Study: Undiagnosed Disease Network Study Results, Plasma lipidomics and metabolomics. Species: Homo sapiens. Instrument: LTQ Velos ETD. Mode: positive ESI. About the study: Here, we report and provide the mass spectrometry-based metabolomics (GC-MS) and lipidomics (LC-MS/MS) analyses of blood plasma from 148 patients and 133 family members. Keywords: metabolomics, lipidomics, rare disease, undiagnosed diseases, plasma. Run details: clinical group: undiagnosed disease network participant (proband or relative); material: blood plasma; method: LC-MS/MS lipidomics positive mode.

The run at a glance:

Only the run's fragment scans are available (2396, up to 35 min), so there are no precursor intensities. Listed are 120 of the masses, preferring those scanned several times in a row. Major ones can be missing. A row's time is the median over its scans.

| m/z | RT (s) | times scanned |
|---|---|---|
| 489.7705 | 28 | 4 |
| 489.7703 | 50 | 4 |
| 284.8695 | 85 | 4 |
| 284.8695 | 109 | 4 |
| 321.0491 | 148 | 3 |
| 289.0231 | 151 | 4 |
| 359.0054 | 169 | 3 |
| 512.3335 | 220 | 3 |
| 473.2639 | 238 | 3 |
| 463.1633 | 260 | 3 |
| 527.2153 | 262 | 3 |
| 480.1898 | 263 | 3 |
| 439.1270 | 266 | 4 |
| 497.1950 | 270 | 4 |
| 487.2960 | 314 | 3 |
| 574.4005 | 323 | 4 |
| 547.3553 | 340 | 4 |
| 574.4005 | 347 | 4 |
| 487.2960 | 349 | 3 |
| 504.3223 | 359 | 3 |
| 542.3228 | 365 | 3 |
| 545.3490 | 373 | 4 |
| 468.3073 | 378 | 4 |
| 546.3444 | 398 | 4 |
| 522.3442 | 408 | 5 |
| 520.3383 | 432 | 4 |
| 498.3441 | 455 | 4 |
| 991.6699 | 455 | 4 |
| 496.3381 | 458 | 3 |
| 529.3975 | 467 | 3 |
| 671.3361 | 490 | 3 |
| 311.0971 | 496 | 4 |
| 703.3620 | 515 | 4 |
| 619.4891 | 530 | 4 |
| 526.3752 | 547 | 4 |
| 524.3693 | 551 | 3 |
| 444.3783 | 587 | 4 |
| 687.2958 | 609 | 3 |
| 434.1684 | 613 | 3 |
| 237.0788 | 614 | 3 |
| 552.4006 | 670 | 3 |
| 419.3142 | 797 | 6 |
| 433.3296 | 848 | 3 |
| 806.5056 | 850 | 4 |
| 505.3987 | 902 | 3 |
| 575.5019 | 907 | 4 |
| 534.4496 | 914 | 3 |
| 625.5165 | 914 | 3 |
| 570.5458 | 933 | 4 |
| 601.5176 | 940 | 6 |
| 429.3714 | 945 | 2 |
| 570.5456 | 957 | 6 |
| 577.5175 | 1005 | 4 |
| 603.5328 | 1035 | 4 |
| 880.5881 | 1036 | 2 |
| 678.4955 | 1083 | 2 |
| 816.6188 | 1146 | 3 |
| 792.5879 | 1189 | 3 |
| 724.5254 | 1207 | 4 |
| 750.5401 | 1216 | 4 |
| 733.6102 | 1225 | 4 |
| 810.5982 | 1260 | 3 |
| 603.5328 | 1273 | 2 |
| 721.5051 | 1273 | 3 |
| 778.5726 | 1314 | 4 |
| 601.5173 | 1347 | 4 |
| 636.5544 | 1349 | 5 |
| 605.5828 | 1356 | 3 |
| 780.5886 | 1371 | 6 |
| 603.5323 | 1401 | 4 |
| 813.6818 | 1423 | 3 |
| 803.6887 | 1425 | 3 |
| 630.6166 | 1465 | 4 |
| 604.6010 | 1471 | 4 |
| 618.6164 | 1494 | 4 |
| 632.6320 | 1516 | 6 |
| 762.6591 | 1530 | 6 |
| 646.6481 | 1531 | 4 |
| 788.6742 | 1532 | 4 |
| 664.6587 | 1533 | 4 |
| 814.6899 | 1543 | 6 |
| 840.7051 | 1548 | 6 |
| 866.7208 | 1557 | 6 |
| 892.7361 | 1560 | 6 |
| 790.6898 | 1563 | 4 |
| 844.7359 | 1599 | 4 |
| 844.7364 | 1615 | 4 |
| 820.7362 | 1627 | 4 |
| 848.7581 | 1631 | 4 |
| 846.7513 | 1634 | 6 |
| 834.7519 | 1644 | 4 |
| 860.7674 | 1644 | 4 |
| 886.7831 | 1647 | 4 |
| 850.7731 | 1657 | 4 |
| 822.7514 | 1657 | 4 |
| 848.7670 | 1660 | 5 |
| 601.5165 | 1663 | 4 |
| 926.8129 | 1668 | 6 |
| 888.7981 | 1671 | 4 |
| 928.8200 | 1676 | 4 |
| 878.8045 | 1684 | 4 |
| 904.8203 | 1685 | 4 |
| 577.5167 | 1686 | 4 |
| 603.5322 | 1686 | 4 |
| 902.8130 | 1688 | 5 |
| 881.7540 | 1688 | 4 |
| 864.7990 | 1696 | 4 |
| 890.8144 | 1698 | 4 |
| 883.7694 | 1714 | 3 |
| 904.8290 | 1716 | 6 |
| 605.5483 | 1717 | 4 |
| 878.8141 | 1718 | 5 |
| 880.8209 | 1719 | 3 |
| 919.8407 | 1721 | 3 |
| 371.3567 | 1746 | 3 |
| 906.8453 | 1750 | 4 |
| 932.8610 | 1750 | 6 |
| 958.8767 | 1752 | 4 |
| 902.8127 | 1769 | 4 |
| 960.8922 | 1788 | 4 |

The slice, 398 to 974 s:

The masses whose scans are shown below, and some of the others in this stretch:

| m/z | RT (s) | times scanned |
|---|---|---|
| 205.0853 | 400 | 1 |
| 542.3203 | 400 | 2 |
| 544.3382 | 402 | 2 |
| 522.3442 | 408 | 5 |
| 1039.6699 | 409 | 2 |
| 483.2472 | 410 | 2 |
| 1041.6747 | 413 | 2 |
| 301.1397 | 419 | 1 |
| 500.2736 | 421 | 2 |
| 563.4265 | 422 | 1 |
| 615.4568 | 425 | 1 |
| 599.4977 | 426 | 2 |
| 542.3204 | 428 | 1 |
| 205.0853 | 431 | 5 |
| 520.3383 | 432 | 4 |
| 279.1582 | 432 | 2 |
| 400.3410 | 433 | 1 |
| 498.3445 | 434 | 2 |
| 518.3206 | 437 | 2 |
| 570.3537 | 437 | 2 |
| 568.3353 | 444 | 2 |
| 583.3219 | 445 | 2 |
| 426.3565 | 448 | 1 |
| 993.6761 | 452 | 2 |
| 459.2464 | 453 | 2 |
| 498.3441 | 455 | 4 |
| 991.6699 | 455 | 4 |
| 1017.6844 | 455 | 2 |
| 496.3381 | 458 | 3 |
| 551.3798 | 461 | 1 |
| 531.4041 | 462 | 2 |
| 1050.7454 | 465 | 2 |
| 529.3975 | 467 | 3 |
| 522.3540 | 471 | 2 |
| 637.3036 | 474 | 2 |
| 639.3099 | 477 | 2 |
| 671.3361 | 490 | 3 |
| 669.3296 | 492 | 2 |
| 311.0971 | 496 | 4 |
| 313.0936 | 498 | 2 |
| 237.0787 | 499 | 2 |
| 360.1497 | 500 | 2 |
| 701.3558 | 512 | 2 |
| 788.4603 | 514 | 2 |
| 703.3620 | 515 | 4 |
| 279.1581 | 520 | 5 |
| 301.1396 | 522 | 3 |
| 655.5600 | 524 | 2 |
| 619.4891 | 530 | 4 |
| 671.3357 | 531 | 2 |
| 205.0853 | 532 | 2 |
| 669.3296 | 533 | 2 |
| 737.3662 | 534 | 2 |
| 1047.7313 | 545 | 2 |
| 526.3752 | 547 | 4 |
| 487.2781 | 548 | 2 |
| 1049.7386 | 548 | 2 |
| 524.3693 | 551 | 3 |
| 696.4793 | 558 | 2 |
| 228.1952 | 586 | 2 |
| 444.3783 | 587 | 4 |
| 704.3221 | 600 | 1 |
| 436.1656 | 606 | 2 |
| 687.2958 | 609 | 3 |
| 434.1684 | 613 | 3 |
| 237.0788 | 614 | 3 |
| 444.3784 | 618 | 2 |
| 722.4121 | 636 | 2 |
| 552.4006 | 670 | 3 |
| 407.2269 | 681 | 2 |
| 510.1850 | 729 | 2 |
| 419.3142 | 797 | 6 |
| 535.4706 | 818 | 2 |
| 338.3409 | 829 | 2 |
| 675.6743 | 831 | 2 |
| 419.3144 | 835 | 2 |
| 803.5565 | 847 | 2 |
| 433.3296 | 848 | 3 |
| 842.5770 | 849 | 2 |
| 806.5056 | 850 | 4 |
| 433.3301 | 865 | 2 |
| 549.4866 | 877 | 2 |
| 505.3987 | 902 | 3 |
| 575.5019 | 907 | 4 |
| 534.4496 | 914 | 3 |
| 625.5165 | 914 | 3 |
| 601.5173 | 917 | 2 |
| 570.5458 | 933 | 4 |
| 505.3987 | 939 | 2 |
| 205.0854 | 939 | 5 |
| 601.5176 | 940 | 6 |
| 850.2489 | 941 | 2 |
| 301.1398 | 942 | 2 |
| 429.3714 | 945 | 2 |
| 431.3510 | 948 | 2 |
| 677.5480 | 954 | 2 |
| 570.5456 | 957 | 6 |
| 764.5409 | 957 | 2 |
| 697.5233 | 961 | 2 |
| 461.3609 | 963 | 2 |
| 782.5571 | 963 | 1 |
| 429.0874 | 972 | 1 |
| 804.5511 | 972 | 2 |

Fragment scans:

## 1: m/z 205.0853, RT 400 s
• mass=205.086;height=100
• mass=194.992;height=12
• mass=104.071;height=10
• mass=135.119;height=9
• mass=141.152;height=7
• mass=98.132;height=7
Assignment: Best ion formula, uncertain: C12H13O3+.

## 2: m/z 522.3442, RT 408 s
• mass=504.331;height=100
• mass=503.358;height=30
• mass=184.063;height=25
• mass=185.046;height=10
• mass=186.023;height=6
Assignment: Best ion formula, uncertain: C26H51NO7P+. The selected precursor is its M+2 isotope peak.

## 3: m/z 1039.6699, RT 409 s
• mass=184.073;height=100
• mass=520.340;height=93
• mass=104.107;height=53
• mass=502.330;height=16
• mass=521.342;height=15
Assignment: Best ion formula, uncertain: C52H101N2O14P2+.
Assigned peaks:
  184.073 = C5H15NO4P+
  104.107 = C5H14NO+

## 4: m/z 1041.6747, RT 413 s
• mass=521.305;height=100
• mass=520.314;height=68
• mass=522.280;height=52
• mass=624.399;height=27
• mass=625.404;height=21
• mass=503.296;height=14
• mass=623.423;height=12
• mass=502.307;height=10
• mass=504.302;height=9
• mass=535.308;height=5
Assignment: Best ion formula, uncertain: C52H101N2O14P2+. The selected precursor is its M+2 isotope peak.

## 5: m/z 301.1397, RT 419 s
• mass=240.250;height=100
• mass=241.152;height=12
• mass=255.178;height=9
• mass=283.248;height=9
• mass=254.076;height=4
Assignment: Composition C16H22NaO4+; not identified further. This ion alone may not settle the call.

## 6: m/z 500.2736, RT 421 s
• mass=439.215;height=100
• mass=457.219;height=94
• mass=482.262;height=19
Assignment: Composition C23H44NNaO7P+; not identified further. A better scan would help confirm this.
Assigned peaks:
  482.262 = C23H42NNaO6P+ loss of H2O

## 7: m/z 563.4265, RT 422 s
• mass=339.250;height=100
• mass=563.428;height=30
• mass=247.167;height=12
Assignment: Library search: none. Tentative formulas, best first: C32H60NaO6+ 0.12.

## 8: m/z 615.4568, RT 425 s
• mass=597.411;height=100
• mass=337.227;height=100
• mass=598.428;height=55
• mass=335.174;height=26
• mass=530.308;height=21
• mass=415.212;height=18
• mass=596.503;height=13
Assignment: Best ion formula, uncertain: C36H64NaO6+. A better scan would help confirm this.

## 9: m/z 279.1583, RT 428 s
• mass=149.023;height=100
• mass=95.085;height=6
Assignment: [M+H]+ of C16H22O4; a weak lead is Dibutyl phthalate, CCCCOC(=O)c1ccccc1C(=O)OCCCC or something close to it.
Assigned peaks:
  149.023 = C8H5O3+
  95.085 = C7H11+

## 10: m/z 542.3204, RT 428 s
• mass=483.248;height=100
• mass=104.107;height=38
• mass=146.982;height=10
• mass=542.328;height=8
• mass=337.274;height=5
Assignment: C26H50NNaO7P+; most likely C26H50NO7P as [M+Na]+. No structure assigned.
Assigned peaks:
  483.248 = C23H41NaO7P+ loss of C3H9N
  337.274 = C21H37O3+
  146.982 = C2H5NaO4P+
  104.107 = C5H14NO+

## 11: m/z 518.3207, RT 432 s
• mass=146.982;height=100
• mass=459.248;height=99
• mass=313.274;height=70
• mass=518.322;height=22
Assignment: A weak lead: LPC 16:0, C24H50NO7P, [M+Na]+.
Assigned peaks:
  518.322 = C24H50NNaO7P+ precursor
  459.248 = C21H41NaO7P+ loss of C3H9N
  313.274 = C19H37O3+
  146.982 = C2H5NaO4P+

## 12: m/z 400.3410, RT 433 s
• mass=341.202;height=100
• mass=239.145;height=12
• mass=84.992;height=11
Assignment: Composition C23H46NO4+; not identified further. Some main peaks are unassigned, so the spectrum may be mixed.

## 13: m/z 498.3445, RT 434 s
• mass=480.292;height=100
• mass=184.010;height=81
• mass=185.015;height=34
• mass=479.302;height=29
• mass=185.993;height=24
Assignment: Best ion formula, uncertain: C24H51NO7P+. The selected precursor is its M+2 isotope peak.

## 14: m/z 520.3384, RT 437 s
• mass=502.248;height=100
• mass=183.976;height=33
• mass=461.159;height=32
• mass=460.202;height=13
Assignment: Comes out with scan 10, and the two masses fit one molecule, C26H50NO7P, as [M+Na]+ there and [M+H]+ here. So this ion is probably C26H51NO7P+.

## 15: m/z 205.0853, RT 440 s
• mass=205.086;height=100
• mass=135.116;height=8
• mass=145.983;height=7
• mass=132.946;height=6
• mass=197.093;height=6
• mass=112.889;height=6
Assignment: Best ion formula, uncertain: C12H13O3+. A better scan would help confirm this.

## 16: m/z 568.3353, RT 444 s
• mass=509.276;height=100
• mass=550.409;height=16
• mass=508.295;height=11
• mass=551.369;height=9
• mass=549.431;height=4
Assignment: Best ion formula, uncertain: C28H52NNaO7P+. This ion alone may not settle the call. Some main peaks are unassigned, so the spectrum may be mixed.

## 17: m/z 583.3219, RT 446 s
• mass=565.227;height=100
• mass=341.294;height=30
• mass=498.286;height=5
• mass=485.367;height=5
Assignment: Best ion formula, uncertain: C32H48NaO8+. A better scan would help confirm this. Some main peaks are unassigned, so the spectrum may be mixed.

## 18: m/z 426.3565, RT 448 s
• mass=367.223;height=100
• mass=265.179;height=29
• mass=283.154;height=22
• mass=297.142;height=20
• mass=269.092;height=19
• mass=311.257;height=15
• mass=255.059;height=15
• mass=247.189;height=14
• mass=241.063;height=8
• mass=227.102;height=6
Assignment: Best ion formula, uncertain: C25H48NO4+. Some main peaks are unassigned, so the spectrum may be mixed.

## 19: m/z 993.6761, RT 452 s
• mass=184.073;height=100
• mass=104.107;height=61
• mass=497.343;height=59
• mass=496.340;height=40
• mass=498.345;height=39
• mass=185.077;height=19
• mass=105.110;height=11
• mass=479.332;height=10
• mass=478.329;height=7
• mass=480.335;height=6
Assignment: Best ion formula, uncertain: C48H101N2O14P2+. The selected precursor is its M+2 isotope peak.

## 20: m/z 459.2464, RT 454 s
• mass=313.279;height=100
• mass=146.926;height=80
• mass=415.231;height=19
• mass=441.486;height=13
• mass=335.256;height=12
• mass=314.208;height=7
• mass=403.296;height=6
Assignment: Best ion formula, uncertain: C21H41NaO7P+. A better scan would help confirm this.

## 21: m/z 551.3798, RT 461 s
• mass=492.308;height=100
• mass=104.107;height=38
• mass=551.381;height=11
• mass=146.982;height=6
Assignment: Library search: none. No formula scored well. Losses from the precursor: C3H9N to 492.308. Small ions: 104.107 C5H14NO+.

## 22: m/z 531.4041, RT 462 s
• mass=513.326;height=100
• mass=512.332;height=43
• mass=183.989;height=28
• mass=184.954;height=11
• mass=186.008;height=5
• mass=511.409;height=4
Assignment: Best ion formula, uncertain: C33H55O5+. A better scan would help confirm this. Some main peaks are unassigned, so the spectrum may be mixed.

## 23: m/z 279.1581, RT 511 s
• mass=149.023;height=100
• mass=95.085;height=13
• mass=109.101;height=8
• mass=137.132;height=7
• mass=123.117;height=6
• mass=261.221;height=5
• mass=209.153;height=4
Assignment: C16H23O4+; most likely C16H22O4 as [M+H]+. No structure assigned.
Assigned peaks:
  209.153 = C13H21O2+ loss of C3H2O2
  149.023 = C8H5O3+
  137.132 = C10H17+
  123.117 = C9H15+
  109.101 = C8H13+
  95.085 = C7H11+

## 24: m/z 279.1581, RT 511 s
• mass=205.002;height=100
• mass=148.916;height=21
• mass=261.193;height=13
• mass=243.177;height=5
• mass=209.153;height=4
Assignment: Composition C16H23O4+; not identified further. A better scan would help confirm this. Some main peaks are unassigned, so the spectrum may be mixed.

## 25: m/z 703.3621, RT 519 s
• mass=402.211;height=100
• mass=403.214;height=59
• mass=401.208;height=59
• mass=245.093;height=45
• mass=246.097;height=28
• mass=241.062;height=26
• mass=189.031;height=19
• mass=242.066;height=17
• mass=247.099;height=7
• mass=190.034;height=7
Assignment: Best ion formula, uncertain: C35H59O10P2+. The selected precursor is its M+2 isotope peak.

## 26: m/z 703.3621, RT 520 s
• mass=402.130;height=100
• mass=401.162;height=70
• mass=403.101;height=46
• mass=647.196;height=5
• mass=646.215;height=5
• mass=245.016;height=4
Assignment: Best ion formula, uncertain: C35H59O10P2+. The selected precursor is its M+2 isotope peak.

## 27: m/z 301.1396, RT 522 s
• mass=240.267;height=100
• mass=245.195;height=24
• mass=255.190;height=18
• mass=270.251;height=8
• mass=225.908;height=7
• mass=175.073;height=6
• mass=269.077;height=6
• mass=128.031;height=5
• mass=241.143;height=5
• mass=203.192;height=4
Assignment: Best ion formula, uncertain: C16H22NaO4+. A better scan would help confirm this.

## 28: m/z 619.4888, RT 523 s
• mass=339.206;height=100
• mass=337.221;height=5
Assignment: Best ion formula, uncertain: C36H68NaO6+. A better scan would help confirm this.

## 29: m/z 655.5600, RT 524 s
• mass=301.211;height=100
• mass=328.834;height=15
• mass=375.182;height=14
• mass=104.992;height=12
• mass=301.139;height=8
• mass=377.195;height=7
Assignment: Best ion formula, uncertain: C38H75N2O6+. A better scan would help confirm this.
Assigned peaks:
  301.211 = C15H29N2O4+

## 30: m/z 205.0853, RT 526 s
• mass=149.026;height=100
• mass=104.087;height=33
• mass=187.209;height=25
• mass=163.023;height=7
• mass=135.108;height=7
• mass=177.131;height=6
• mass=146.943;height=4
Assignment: Best ion formula, uncertain: C12H13O3+. A better scan would help confirm this. Some main peaks are unassigned, so the spectrum may be mixed.

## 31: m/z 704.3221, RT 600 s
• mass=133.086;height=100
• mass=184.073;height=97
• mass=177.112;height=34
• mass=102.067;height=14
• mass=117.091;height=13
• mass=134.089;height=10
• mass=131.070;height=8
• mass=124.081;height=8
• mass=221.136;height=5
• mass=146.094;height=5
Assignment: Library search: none. No formula scored well. Small ions: 133.086 C6H13O3+, 131.070 C6H11O3+, 117.091 C6H13O2+.

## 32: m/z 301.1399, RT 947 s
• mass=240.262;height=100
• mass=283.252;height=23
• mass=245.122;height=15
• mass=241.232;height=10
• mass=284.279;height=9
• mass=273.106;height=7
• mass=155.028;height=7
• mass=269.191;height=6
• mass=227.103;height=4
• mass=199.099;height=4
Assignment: Best ion formula, uncertain: C16H22NaO4+. A better scan would help confirm this.

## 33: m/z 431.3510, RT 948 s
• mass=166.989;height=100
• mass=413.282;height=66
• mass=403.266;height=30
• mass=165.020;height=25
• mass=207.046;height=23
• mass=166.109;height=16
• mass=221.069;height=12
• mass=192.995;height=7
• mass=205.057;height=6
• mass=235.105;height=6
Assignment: Composition C28H47O3+; not identified further. A better scan would help confirm this. Some main peaks are unassigned, so the spectrum may be mixed.

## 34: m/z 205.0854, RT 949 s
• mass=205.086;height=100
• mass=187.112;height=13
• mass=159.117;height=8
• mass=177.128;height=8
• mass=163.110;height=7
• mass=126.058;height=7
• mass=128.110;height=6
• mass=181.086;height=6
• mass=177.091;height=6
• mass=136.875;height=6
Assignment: Best ion formula, uncertain: C12H13O3+. A better scan would help confirm this.

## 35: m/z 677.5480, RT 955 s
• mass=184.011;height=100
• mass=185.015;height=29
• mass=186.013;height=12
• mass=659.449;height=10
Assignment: Best ion formula, uncertain: C37H76N2O6P+. The selected precursor is its M+2 isotope peak.

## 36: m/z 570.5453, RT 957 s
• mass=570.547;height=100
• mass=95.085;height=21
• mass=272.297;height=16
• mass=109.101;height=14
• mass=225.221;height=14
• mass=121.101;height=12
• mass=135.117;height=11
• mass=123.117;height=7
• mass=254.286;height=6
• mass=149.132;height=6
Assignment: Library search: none. No formula scored well. Small ions: 149.132 C11H17+, 135.117 C10H15+, 123.117 C9H15+, 121.101 C9H13+, 109.101 C8H13+, 95.085 C7H11+.

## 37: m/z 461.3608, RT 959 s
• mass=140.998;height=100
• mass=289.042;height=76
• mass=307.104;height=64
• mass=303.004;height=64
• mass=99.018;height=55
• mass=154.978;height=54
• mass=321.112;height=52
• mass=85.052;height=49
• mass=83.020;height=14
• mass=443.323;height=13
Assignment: Best ion formula, uncertain: C29H49O4+. A better scan would help confirm this. Some main peaks are unassigned, so the spectrum may be mixed.

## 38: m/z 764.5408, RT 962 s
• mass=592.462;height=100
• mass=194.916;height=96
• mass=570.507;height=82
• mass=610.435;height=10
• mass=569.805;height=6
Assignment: Best ion formula, uncertain: C40H79NO10P+. A better scan would help confirm this.

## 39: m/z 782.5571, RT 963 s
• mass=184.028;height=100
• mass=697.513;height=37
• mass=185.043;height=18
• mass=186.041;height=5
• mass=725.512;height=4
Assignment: Best ion formula, uncertain: C44H79NO8P+. The selected precursor is its M+2 isotope peak.

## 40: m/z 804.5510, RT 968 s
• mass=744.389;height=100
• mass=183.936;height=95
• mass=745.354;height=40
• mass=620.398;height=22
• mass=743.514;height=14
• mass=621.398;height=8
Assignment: Best ion formula, uncertain: C46H79NO8P+. A better scan would help confirm this. Some main peaks are unassigned, so the spectrum may be mixed.

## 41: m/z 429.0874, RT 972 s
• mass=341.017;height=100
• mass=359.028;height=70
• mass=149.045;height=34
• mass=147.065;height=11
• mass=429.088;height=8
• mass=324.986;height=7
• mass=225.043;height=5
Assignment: Likely siloxane background ion.

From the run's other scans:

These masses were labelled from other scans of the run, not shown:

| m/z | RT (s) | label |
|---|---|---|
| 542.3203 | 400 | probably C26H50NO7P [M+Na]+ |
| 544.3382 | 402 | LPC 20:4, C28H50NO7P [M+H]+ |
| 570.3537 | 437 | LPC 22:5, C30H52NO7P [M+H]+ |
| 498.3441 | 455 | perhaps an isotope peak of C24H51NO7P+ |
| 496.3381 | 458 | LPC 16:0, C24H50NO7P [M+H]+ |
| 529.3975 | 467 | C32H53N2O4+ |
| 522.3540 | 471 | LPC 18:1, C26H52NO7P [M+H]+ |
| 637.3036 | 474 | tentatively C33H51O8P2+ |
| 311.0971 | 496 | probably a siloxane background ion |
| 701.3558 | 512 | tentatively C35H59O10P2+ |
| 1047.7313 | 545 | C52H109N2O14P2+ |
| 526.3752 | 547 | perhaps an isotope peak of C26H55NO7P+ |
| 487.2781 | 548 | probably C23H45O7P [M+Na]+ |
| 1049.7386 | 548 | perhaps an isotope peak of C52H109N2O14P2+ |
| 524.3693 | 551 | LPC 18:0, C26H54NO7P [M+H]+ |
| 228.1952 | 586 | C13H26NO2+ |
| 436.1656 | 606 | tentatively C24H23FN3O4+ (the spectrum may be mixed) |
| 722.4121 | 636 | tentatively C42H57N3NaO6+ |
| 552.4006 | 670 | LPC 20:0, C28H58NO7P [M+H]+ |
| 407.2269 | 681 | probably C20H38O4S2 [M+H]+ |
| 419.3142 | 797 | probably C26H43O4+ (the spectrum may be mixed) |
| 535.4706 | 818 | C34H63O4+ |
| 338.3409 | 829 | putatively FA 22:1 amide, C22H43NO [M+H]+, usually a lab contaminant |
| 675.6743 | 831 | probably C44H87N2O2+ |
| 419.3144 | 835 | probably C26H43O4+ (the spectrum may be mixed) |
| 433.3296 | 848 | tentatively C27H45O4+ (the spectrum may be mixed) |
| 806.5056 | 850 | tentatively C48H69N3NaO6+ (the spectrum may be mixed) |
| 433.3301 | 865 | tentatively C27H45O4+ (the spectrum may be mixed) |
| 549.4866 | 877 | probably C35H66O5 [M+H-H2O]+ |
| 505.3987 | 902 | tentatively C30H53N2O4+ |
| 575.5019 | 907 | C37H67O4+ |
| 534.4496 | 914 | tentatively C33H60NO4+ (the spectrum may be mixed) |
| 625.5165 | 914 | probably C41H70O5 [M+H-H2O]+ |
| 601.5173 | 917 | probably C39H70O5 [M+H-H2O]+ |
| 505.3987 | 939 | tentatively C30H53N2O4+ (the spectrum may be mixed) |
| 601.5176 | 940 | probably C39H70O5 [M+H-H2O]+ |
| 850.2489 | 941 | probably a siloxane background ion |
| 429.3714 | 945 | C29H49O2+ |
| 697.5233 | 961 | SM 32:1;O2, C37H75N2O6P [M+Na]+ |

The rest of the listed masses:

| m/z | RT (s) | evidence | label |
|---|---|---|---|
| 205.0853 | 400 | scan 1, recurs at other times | tentatively C12H13O3+ (perhaps background, or a peak's tail) |
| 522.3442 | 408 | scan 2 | perhaps an isotope peak of C26H51NO7P+ |
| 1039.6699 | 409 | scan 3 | tentatively C52H101N2O14P2+ |
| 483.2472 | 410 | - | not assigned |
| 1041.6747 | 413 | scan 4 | perhaps an isotope peak of C52H101N2O14P2+ |
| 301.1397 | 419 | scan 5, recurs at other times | probably C16H22NaO4+ (perhaps background, or a peak's tail) |
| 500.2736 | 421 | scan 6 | probably C23H44NNaO7P+ |
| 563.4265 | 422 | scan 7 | not assigned |
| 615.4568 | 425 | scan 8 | tentatively C36H64NaO6+ |
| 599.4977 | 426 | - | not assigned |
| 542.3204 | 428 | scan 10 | probably C26H50NO7P [M+Na]+ |
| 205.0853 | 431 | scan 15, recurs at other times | tentatively C12H13O3+ (perhaps background, or a peak's tail) |
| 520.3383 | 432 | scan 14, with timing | probably [M+H]+ of the molecule that gives 542.3204 (C26H50NO7P) |
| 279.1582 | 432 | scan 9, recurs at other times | tentatively Dibutyl phthalate or an isomer, C16H22O4 [M+H]+, usually a lab contaminant (perhaps background, or a peak's tail) |
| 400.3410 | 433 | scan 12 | probably C23H46NO4+ (the spectrum may be mixed) |
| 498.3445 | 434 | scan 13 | perhaps an isotope peak of C24H51NO7P+ |
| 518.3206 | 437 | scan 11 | tentatively LPC 16:0, C24H50NO7P [M+Na]+ |
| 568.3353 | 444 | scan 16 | tentatively C28H52NNaO7P+ (the spectrum may be mixed) |
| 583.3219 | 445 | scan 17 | tentatively C32H48NaO8+ (the spectrum may be mixed) |
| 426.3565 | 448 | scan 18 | tentatively C25H48NO4+ (the spectrum may be mixed) |
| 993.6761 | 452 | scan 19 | perhaps an isotope peak of C48H101N2O14P2+ |
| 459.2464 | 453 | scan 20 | tentatively C21H41NaO7P+ |
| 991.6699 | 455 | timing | probably [2M+H]+ of the molecule that gives 496.3381 (LPC 16:0) |
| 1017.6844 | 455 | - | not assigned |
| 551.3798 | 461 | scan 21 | not assigned |
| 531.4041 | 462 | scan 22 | tentatively C33H55O5+ (the spectrum may be mixed) |
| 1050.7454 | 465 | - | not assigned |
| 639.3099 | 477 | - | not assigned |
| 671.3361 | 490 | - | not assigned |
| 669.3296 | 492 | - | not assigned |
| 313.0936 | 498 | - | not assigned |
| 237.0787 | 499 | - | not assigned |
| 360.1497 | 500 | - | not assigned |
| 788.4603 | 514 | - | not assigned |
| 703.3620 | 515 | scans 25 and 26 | perhaps an isotope peak of C35H59O10P2+ |
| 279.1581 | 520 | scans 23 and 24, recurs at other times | probably C16H22O4 [M+H]+ (perhaps background, or a peak's tail) |
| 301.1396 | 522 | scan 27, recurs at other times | tentatively C16H22NaO4+ (perhaps background, or a peak's tail) |
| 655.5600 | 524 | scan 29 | tentatively C38H75N2O6+ |
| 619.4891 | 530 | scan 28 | tentatively C36H68NaO6+ |
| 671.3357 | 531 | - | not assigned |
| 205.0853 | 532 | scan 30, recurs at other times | tentatively C12H13O3+ (the spectrum may be mixed) (perhaps background, or a peak's tail) |
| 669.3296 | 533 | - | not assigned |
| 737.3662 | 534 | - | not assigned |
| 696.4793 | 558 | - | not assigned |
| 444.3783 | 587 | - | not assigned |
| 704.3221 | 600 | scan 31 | not assigned |
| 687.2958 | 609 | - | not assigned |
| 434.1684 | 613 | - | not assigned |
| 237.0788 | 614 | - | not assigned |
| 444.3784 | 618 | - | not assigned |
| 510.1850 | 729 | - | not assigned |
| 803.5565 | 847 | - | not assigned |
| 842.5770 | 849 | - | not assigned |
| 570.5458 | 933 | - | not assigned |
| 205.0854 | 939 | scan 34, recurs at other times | tentatively C12H13O3+ (perhaps background, or a peak's tail) |
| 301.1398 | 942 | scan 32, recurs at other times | tentatively C16H22NaO4+ (perhaps background, or a peak's tail) |
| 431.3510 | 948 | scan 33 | probably C28H47O3+ (the spectrum may be mixed) |
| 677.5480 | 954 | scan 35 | perhaps an isotope peak of C37H76N2O6P+ |
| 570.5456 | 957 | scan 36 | not assigned |
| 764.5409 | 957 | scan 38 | tentatively C40H79NO10P+ |
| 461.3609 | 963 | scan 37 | tentatively C29H49O4+ (the spectrum may be mixed) |
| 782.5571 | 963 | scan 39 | perhaps an isotope peak of C44H79NO8P+ |
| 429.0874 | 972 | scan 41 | probably a siloxane background ion |
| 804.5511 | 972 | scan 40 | tentatively C46H79NO8P+ (the spectrum may be mixed) |

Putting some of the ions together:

- At 428 s, 2 masses probably come from one molecule, C26H50NO7P: 542.3204 [M+Na]+ and 520.3383 [M+H]+.
- At 458 s, 2 masses probably come from one molecule, LPC 16:0 (C24H50NO7P): 496.3381 [M+H]+ and 991.6699 [2M+H]+.